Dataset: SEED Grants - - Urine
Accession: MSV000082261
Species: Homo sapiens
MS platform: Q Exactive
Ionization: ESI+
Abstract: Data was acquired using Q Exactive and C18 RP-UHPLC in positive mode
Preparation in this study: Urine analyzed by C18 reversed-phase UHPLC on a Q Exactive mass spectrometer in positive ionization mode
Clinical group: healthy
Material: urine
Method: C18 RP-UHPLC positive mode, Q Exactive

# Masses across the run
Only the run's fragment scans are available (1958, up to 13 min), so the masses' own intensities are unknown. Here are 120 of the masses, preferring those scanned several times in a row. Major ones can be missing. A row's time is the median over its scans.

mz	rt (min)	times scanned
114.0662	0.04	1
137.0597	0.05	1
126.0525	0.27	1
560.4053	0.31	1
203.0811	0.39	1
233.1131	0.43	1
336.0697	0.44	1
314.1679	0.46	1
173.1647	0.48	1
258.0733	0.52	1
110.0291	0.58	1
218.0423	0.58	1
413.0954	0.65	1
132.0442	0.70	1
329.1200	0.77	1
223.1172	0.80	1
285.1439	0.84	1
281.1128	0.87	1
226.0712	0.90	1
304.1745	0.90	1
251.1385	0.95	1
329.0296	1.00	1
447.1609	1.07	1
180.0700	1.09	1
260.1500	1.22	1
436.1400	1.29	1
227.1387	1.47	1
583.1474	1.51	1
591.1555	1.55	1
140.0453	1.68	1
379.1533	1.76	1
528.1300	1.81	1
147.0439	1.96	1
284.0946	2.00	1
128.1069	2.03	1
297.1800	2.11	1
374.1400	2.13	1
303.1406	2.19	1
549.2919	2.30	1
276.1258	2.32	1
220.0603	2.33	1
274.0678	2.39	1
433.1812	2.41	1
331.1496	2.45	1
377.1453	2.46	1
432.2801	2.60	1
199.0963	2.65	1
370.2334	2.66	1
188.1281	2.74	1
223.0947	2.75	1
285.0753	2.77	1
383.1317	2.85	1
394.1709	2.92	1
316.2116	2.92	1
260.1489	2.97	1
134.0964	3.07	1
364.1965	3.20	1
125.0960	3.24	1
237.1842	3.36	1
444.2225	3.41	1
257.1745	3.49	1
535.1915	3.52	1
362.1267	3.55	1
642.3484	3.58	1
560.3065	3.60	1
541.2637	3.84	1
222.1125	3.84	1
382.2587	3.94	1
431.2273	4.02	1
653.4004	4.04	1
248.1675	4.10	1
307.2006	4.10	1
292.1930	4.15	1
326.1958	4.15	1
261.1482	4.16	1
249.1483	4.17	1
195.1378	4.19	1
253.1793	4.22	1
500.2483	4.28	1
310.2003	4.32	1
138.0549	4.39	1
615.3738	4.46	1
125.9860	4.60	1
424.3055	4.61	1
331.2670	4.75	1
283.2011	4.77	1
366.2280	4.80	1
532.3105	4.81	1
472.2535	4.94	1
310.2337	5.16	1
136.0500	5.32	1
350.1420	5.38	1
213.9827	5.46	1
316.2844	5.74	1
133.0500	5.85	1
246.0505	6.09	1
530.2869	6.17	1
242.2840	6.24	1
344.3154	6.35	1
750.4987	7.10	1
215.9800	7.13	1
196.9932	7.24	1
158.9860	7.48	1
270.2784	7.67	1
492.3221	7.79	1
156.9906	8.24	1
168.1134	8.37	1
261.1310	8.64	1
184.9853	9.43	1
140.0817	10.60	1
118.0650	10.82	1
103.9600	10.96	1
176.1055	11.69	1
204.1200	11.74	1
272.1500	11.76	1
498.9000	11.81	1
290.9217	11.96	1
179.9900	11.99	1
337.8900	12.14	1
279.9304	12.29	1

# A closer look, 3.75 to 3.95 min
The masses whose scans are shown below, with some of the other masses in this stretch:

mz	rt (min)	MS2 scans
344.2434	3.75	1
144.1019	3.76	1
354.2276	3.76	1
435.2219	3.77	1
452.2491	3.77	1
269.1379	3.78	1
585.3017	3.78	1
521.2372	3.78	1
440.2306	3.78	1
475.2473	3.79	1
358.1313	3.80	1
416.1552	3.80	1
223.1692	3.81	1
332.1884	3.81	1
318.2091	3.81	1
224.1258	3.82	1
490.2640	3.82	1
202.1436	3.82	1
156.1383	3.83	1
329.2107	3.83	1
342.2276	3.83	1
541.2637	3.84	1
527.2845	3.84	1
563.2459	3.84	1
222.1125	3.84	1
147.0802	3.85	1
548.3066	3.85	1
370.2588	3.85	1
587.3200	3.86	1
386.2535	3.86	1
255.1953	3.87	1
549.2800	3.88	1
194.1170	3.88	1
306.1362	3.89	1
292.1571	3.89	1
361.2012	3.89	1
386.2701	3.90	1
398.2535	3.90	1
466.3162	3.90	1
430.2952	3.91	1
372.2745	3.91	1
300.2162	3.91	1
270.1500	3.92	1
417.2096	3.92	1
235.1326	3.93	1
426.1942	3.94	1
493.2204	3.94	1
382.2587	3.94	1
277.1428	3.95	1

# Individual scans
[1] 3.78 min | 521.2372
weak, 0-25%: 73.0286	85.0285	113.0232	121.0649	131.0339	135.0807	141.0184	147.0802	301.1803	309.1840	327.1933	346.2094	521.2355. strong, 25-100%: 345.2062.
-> C27H37O10+; most likely C27H36O10 as [M+H]+. No structure assigned. Confidence 0.98.
Candidates for C27H36O10 [M+H]+, with the chance of each: CC12CCC(=O)C=C1CCC1C2C(=O)CC2(C)C(C(=O)COC3OC(C(=O)O)C(O)C(O)C3O)CCC12 (in silico), p=9% | CC12CCC(=O)C=C1C(=O)CC1C2CCC2(C)C(C(=O)COC3OC(C(=O)O)C(O)C(O)C3O)CCC12, p=3% | CC12CCC(=O)C=C1CCC1C2C(=O)CC2(C)C(C(=O)COC(=O)C(O)C(O)C(O)C(O)C=O)CCC12 (in silico), p=3% | none of these, p=85%

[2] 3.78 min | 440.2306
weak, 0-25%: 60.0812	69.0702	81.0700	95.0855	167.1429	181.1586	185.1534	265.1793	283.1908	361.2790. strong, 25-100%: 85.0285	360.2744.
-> Neutral losses: SO3 to 360.2744. C19H38NO8S+; most likely C19H37NO8S as [M+H]+. No structure assigned. Confidence 0.80. Class: Fatty Acyls. This scan alone may not settle the call.
Candidates for C19H37NO8S [M+H]+, with the chance of each: C[N+](C)(C)CC(CC(=O)[O-])OC(=O)CCCCCCCCCCCOS(=O)(=O)O (in silico), p=10% | CC(CCCCCCCCCC(=O)OC(CC(=O)[O-])C[N+](C)(C)C)OS(=O)(=O)O (in silico), p=4% | none of these, p=86%

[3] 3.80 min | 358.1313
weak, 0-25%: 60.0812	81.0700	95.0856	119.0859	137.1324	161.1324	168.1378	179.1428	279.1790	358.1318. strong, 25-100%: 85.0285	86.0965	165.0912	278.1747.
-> Neutral losses: SO3 to 278.1747. Assigned product ions: 278.1747 C16H24NO3+, 86.0965 C5H12N+, 85.0285 C4H5O2+. [M+H]+ of C16H23NO6S; a weak lead is Desmethyltetrahydropiperine sulfate, O=C(CCCCc1ccc(O)c(OS(=O)(=O)O)c1)N1CCCCC1 or something close to it. Confidence 0.51.
Candidates for C16H23NO6S [M+H]+, with the chance of each: Desmethyltetrahydropiperine sulfate, O=C(CCCCc1ccc(O)c(OS(=O)(=O)O)c1)N1CCCCC1, p=42% | O=C(CCCCc1ccc(OS(=O)(=O)O)c(O)c1)N1CCCCC1 (in silico), p=4% | none of these, p=54%

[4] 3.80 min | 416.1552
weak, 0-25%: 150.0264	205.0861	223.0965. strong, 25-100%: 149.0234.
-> Assigned ions: 223.0965 C12H15O4+, 205.0861 C12H13O3+, 149.0234 C8H5O3+. [M+NH4]+ of C18H22O10; a weak lead is CCCCOC(=O)c1ccccc1C(=O)OC1OC(C(=O)O)C(O)C(O)C1O or something close to it. Confidence 0.68.

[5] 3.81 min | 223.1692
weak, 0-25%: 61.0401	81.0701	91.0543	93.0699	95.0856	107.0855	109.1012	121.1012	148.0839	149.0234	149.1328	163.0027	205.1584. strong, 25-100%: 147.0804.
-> Assigned ions: 149.1328 C11H17+, 107.0855 C8H11+, 95.0856 C7H11+. C14H23O2+; most likely C14H22O2 as [M+H]+. No structure assigned. Some main peaks are unassigned, so the spectrum may be mixed.

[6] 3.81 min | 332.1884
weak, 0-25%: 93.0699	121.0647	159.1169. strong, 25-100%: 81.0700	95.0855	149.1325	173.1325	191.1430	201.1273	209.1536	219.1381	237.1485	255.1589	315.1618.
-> Fragment formulas: 255.1589 C14H23O4+, 219.1381 C14H19O2+, 173.1325 C13H17+. Composition C16H30NO4S+; not identified further. Confidence 0.90.

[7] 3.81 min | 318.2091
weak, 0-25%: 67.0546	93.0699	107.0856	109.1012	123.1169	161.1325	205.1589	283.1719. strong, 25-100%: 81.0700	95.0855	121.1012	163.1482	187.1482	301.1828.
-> Assigned ions: 301.1828 C16H29O3S+, 187.1482 C14H19+, 163.1482 C12H19+, 81.0700 C6H9+. C16H32NO3S+; most likely C16H28O3S as [M+NH4]+. No structure assigned. Confidence 0.84.

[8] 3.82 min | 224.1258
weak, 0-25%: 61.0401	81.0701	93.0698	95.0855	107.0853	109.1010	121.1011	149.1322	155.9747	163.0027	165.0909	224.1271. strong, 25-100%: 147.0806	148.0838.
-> Composition C10H19NNaO3+; not identified further. Confidence 0.98. Class: Carboxylic acids and derivatives. Another ion of the same compound would help confirm this.

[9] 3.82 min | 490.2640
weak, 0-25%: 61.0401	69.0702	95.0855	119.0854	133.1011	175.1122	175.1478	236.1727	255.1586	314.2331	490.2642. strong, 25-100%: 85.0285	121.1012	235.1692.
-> Neutral losses: C6H8O6 to 314.2331. Best ion formula, uncertain: C23H40NO10+. This scan alone may not settle the call. Confidence 0.73.

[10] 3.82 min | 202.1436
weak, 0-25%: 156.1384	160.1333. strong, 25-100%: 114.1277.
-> Neutral losses: C2H2O to 160.1333, CH2O2 to 156.1384. [M+H]+ of C10H19NO3, probably N-Acetylaminooctanoic acid, CCCCCCC(NC(C)=O)C(=O)O. Confidence 0.73. Class: Carboxylic acids and derivatives.
Candidates for C10H19NO3 [M+H]+, with the chance of each: N-Acetylaminooctanoic acid, CCCCCCC(NC(C)=O)C(=O)O, p=73% | none of these, p=27%

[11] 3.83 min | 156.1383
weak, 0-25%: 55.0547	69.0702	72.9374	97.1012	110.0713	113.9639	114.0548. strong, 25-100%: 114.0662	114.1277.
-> Neutral losses: C2H2O to 114.1277. Peaks explained: 114.1277 C7H16N+, 97.1012 C7H13+, 69.0702 C5H9+, 55.0547 C4H7+. Best ion formula, uncertain: C9H18NO+. Possibly formed in the source. Confidence 0.63.

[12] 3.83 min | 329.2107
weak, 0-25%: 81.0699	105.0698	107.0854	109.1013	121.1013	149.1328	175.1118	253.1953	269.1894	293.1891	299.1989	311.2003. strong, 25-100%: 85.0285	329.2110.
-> Fragment formulas: 311.2003 C21H27O2+, 269.1894 C19H25O+, 121.1013 C9H13+, 85.0285 C4H5O2+. Composition C21H29O3+; not identified further. Confidence 1.00.

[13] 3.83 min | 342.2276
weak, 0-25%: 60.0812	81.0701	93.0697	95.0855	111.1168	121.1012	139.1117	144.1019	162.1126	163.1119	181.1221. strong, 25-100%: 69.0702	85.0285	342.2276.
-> Fragments: 111.1168 C8H15+, 85.0285 C4H5O2+, 69.0702 C5H9+. Fragments are those of a acylcarnitine. Mass fits CAR 11:2;O, C18H31NO5, as [M+H]+.

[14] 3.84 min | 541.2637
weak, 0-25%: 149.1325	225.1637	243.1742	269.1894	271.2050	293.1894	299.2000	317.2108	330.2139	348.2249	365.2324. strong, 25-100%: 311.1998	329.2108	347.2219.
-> Neutral losses: C6H8O6 to 365.2324. Assigned ions: 347.2219 C21H31O4+, 329.2108 C21H29O3+, 311.1998 C21H27O2+. [M+H]+ of C27H40O11; a weak lead is CC12CCC(OC3OC(C(=O)O)C(O)C(O)C3O)CC1CCC1C2C(=O)CC2(C)C1CCC2(O)C(=O)CO or something close to it. Confidence 0.52.
Candidates for C27H40O11 [M+H]+, with the chance of each: CC12CCC(OC3OC(C(=O)O)C(O)C(O)C3O)CC1CCC1C2C(=O)CC2(C)C1CCC2(O)C(=O)CO, p=33% | CC12CCC(O)CC1CCC1C2C(=O)CC2(C)C1CCC2(O)C(=O)COC1OC(C(=O)O)C(O)C(O)C1O, p=23% | none of these, p=44%

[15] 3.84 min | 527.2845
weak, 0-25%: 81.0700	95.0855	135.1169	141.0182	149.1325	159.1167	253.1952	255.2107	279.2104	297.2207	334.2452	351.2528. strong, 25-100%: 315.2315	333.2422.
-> Fragment formulas: 333.2422 C21H33O3+, 315.2315 C21H31O2+, 141.0182 C6H5O4+. C27H43O10+; most likely C27H42O10 as [M+H]+. No structure assigned. Confidence 0.94.
Candidates for C27H42O10 [M+H]+, with the chance of each: CC12CC(=O)C3C(CCC4CC(OC5OC(C(=O)O)C(O)C(O)C5O)CCC43C)C1CCC2C(O)CO, p=8% | CC12CCC(O)CC1CCC1C2CCC2(C)C1CCC2(O)C(=O)COC1OC(C(=O)O)C(O)C(O)C1O, p=4% | none of these, p=88%

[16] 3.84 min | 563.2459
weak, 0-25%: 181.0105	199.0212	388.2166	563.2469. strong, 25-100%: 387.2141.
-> Comes out with scan 14, and the two masses fit one molecule, C27H40O11, as [M+H]+ there and [M+Na]+ here. That would make the ion C27H40NaO11+.
Candidates for C27H40O11 [M+Na]+, with the chance of each: Tetrahydroaldosterone-3-glucuronide, CC12CCC(OC3OC(C(=O)O)C(O)C(O)C3O)CC1CCC1C2C2CC3(C(O)O2)C(C(=O)CO)CCC13, p=17% | CC12CCC(O)CC1CCC1C2C(=O)CC2(C)C1CCC2(O)C(=O)COC1OC(C(=O)O)C(O)C(O)C1O, p=12% | none of these, p=71%

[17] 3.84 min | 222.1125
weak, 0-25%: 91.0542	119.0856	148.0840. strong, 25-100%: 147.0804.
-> Assigned ions: 147.0804 C10H11O+, 119.0856 C9H11+, 91.0542 C7H7+. Composition C12H16NO3+; not identified further. Confidence 1.00. Class: Carboxylic acids and derivatives.

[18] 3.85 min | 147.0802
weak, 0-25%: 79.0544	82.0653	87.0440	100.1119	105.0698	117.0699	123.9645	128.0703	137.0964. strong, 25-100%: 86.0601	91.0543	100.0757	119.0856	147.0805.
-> Neutral losses: CO to 119.0856, CH2O to 117.0699, C2H2O to 105.0698. Peaks explained: 119.0856 C9H11+, 117.0699 C9H9+, 105.0698 C8H9+, 91.0543 C7H7+, 79.0544 C6H7+. Best ion formula, uncertain: C10H11O+.

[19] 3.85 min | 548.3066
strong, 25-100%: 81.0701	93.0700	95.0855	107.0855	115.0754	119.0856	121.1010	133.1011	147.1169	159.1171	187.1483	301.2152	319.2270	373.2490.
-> Assigned product ions: 301.2152 C20H29O2+, 159.1171 C12H15+, 133.1011 C10H13+, 115.0754 C6H11O2+, 95.0855 C7H11+, 81.0701 C6H9+. C26H46NO11+; most likely C26H42O11 as [M+NH4]+. No structure assigned. Confidence 0.97.

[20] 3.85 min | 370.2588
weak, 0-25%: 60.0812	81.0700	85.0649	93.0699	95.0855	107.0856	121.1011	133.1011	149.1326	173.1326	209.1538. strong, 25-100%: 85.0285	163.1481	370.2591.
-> Fragment formulas: 163.1481 C12H19+, 85.0285 C4H5O2+, 81.0700 C6H9+, 60.0812 C3H10N+. Level 3: CAR 13:2;O | C20H35NO5 | [M+H]+. The places of the oxygens and of any double bond are not determined.

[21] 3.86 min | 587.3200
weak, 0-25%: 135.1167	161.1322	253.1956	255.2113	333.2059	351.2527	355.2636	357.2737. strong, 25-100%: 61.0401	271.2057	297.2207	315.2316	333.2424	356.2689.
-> Best ion formula, uncertain: C33H47O9+. Confidence 0.59.

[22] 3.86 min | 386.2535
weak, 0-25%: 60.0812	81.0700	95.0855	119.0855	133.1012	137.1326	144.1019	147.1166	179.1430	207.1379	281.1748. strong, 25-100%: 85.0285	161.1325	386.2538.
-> Assigned ions: 179.1430 C12H19O+, 161.1325 C12H17+, 85.0285 C4H5O2+, 60.0812 C3H10N+. [M+H]+ of CAR 13:2;O2, C20H35NO6 (rule-based lipid annotation). The places of the oxygens and of any double bond are not determined.

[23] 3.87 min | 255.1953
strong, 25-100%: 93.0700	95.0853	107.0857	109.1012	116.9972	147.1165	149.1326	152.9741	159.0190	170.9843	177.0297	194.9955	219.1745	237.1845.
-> Neutral losses: H2O to 237.1845, 2 H2O to 219.1745. Peaks explained: 237.1845 C15H25O2+, 219.1745 C15H23O+, 149.1326 C11H17+, 109.1012 C8H13+, 95.0853 C7H11+, 93.0700 C7H9+. C15H27O3+; most likely C15H26O3 as [M+H]+. No structure assigned. Confidence 0.77.

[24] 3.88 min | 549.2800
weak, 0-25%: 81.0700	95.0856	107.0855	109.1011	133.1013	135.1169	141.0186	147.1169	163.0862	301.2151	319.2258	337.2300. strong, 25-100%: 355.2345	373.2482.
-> Neutral losses: C6H8O6 to 373.2482. Assigned ions: 373.2482 C22H33N2O3+, 107.0855 C8H11+, 95.0856 C7H11+. C28H41N2O9+; most likely C28H40N2O9 as [M+H]+. No structure assigned. Confidence 0.71.

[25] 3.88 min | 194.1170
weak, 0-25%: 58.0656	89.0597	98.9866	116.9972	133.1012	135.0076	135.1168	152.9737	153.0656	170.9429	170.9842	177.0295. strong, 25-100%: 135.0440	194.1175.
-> Neutral losses: C3H9N to 135.0440. Assigned product ions: 135.1168 C10H15+, 135.0440 C8H7O2+, 58.0656 C3H8N+. C11H16NO2+; most likely C11H15NO2 as [M+H]+. No structure assigned. Confidence 0.82.

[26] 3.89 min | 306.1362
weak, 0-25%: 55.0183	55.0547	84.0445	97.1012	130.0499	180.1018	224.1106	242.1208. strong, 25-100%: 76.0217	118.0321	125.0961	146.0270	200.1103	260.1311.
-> Peaks explained: 260.1311 C12H22NO3S+, 200.1103 C10H18NOS+, 146.0270 C5H8NO2S+, 125.0961 C8H13O+, 118.0321 C4H8NOS+, 76.0217 C2H6NS+. C13H24NO5S+; most likely C13H23NO5S as [M+H]+. No structure assigned. Confidence 0.97.

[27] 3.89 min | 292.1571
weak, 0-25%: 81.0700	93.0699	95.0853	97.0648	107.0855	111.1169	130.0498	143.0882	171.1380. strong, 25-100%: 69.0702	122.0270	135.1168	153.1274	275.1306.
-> Assigned product ions: 153.1274 C10H17O+, 135.1168 C10H15+, 69.0702 C5H9+. C13H26NO4S+; most likely C13H25NO4S as [M+H]+. No structure assigned. Confidence 0.99. Class: Carboxylic acids and derivatives.
Candidates for C13H25NO4S [M+H]+, with the chance of each: CCCCCCCC(CC(=O)O)SCC(N)C(=O)O (in silico), p=17% | none of these, p=83%

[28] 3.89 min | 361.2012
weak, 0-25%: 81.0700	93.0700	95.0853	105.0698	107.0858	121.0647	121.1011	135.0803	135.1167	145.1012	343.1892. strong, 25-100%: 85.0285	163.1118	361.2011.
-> C21H29O5+; most likely C21H28O5 as [M+H]+. No structure assigned. Confidence 0.95.
Candidates for C21H28O5 [M+H]+, with the chance of each: Cortisone, CC12CCC(=O)C=C1CCC1C2C(=O)CC2(C)C1CCC2(O)C(=O)CO, p=33% | CC12CCC(=O)C=C1CCC1C2C(=O)CC2(C)C(C(=O)CO)CCC12O, p=5% | CC(=O)C1CCC2C3CCC4=CC(=O)C(O)(O)CC4(C)C3C(=O)CC12C, p=5% | none of these, p=57%

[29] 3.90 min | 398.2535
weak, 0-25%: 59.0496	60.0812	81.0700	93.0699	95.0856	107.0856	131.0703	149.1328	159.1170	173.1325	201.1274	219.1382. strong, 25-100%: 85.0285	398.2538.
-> Assigned product ions: 85.0285 C4H5O2+, 60.0812 C3H10N+. Lipid: CAR 14:3;O2 (C21H35NO6, [M+H]+). Only the carbons, unsaturation and extra oxygens of the chain are known.

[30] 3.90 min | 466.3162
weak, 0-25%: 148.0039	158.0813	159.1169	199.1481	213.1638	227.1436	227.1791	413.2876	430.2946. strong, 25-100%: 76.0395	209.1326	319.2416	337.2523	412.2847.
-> [M+H]+ of glycocholic acid (C26H43NO6); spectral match. CC(CCC(=O)NCC(=O)O)C1CCC2C3C(O)CC4CC(O)CCC4(C)C3CC(O)C12C

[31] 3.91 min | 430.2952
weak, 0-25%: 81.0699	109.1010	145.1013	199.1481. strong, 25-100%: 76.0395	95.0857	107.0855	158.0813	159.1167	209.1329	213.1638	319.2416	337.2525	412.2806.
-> Appears at about the same time as scan 30, and the two masses fit one molecule, C26H43NO6, as [M+H]+ there and [M+H-2H2O]+ here. Peaks explained: 337.2525 C24H33O+, 319.2416 C24H31+, 76.0395 C2H6NO2+. C26H43NO6, seen as [M+H-2H2O]+. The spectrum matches glycocholic acid, CC(CCC(=O)NCC(=O)O)C1CCC2C3C(O)CC4CC(O)CCC4(C)C3CC(O)C12C (MSI level 2). Isomers are not excluded.

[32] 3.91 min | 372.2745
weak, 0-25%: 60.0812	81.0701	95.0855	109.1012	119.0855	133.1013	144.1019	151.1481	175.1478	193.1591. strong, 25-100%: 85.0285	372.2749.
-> Peaks explained: 175.1478 C13H19+, 109.1012 C8H13+, 95.0855 C7H11+, 85.0285 C4H5O2+, 81.0701 C6H9+, 60.0812 C3H10N+. CAR 13:1;O, C20H37NO5, [M+H]+; acylcarnitine by its class-specific fragments. The places of the oxygens and of any double bond are not determined.

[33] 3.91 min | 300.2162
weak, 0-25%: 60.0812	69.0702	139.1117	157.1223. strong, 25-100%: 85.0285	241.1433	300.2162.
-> Assigned ions: 241.1433 C13H21O4+, 85.0285 C4H5O2+. [M+H]+ of CAR 9:1, C16H29NO4 (rule-based lipid annotation). The chain is known only by its carbons and double bonds.

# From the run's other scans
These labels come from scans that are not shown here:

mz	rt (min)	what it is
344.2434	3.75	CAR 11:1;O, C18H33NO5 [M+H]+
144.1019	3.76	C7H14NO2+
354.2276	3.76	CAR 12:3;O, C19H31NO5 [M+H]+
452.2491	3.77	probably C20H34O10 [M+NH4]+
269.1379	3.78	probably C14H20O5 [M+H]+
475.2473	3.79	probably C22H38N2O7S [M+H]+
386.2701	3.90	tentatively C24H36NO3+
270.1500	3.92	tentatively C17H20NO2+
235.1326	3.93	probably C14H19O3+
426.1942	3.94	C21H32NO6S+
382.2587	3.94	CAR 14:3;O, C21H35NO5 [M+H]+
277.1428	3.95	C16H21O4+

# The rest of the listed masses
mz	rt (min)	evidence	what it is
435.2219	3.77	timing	probably [M+H]+ of the molecule that gives 452.2491 (C20H34O10)
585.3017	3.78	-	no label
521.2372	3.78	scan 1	probably C27H36O10 [M+H]+
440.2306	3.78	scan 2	probably C19H37NO8S [M+H]+
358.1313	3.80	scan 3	tentatively Desmethyltetrahydropiperine sulfate or an isomer, C16H23NO6S [M+H]+
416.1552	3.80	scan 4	tentatively CCCCOC(=O)c1ccccc1C(=O)OC1OC(C(=O)O)C(O)C(O)C1O or an isomer, C18H22O10 [M+NH4]+, usually a lab contaminant
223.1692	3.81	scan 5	probably C14H22O2 [M+H]+ (the spectrum may be mixed)
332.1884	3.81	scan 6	C16H30NO4S+
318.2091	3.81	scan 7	probably C16H28O3S [M+NH4]+
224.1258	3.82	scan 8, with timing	probably [M+Na]+ of the molecule that gives 202.1436 (likely N-Acetylaminooctanoic acid)
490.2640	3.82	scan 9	tentatively C23H40NO10+
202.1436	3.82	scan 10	likely N-Acetylaminooctanoic acid, C10H19NO3 [M+H]+
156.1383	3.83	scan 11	tentatively C9H18NO+
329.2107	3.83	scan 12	C21H29O3+
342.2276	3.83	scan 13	CAR 11:2;O, C18H31NO5 [M+H]+
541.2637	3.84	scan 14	tentatively CC12CCC(OC3OC(C(=O)O)C(O)C(O)C3O)CC1CCC1C2C(=O)CC2(C)C1CCC2(O)C(=O)CO or an isomer, C27H40O11 [M+H]+
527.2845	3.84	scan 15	probably C27H42O10 [M+H]+
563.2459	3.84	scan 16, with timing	probably [M+Na]+ of the molecule that gives 541.2637 (C27H40O11)
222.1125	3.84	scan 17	C12H16NO3+
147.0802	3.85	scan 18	tentatively C10H11O+
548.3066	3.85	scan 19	probably C26H42O11 [M+NH4]+
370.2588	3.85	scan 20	CAR 13:2;O, C20H35NO5 [M+H]+
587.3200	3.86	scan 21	tentatively C33H47O9+
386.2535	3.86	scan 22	CAR 13:2;O2, C20H35NO6 [M+H]+
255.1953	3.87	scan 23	probably C15H26O3 [M+H]+
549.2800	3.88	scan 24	probably C28H40N2O9 [M+H]+
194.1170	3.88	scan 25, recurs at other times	probably C11H15NO2 [M+H]+ (perhaps background, or a peak's tail)
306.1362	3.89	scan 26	probably C13H23NO5S [M+H]+
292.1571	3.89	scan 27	probably C13H25NO4S [M+H]+
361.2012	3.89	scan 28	probably C21H28O5 [M+H]+
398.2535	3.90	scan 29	CAR 14:3;O2, C21H35NO6 [M+H]+
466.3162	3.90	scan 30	putatively glycocholic acid, C26H43NO6 [M+H]+
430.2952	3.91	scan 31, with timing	probably [M+H-2H2O]+ of the molecule that gives 466.3162 (putatively glycocholic acid)
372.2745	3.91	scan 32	CAR 13:1;O, C20H37NO5 [M+H]+
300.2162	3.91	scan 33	CAR 9:1, C16H29NO4 [M+H]+
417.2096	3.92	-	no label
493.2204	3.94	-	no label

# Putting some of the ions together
- At 3.77 min, 2 masses probably come from one molecule, C20H34O10: 452.2491 [M+NH4]+ and 435.2219 [M+H]+.
- At 3.82 min, 2 masses probably come from one molecule, likely N-Acetylaminooctanoic acid (C10H19NO3): 202.1436 [M+H]+ and 224.1258 [M+Na]+.
- At 3.84 min, 2 masses probably come from one molecule, tentatively CC12CCC(OC3OC(C(=O)O)C(O)C(O)C3O)CC1CCC1C2C(=O)CC2(C)C1CCC2(O)C(=O)CO or an isomer (C27H40O11): 541.2637 [M+H]+ and 563.2459 [M+Na]+.
- At 3.90 min, 2 masses probably come from one molecule, putatively glycocholic acid (C26H43NO6): 466.3162 [M+H]+ and 430.2952 [M+H-2H2O]+.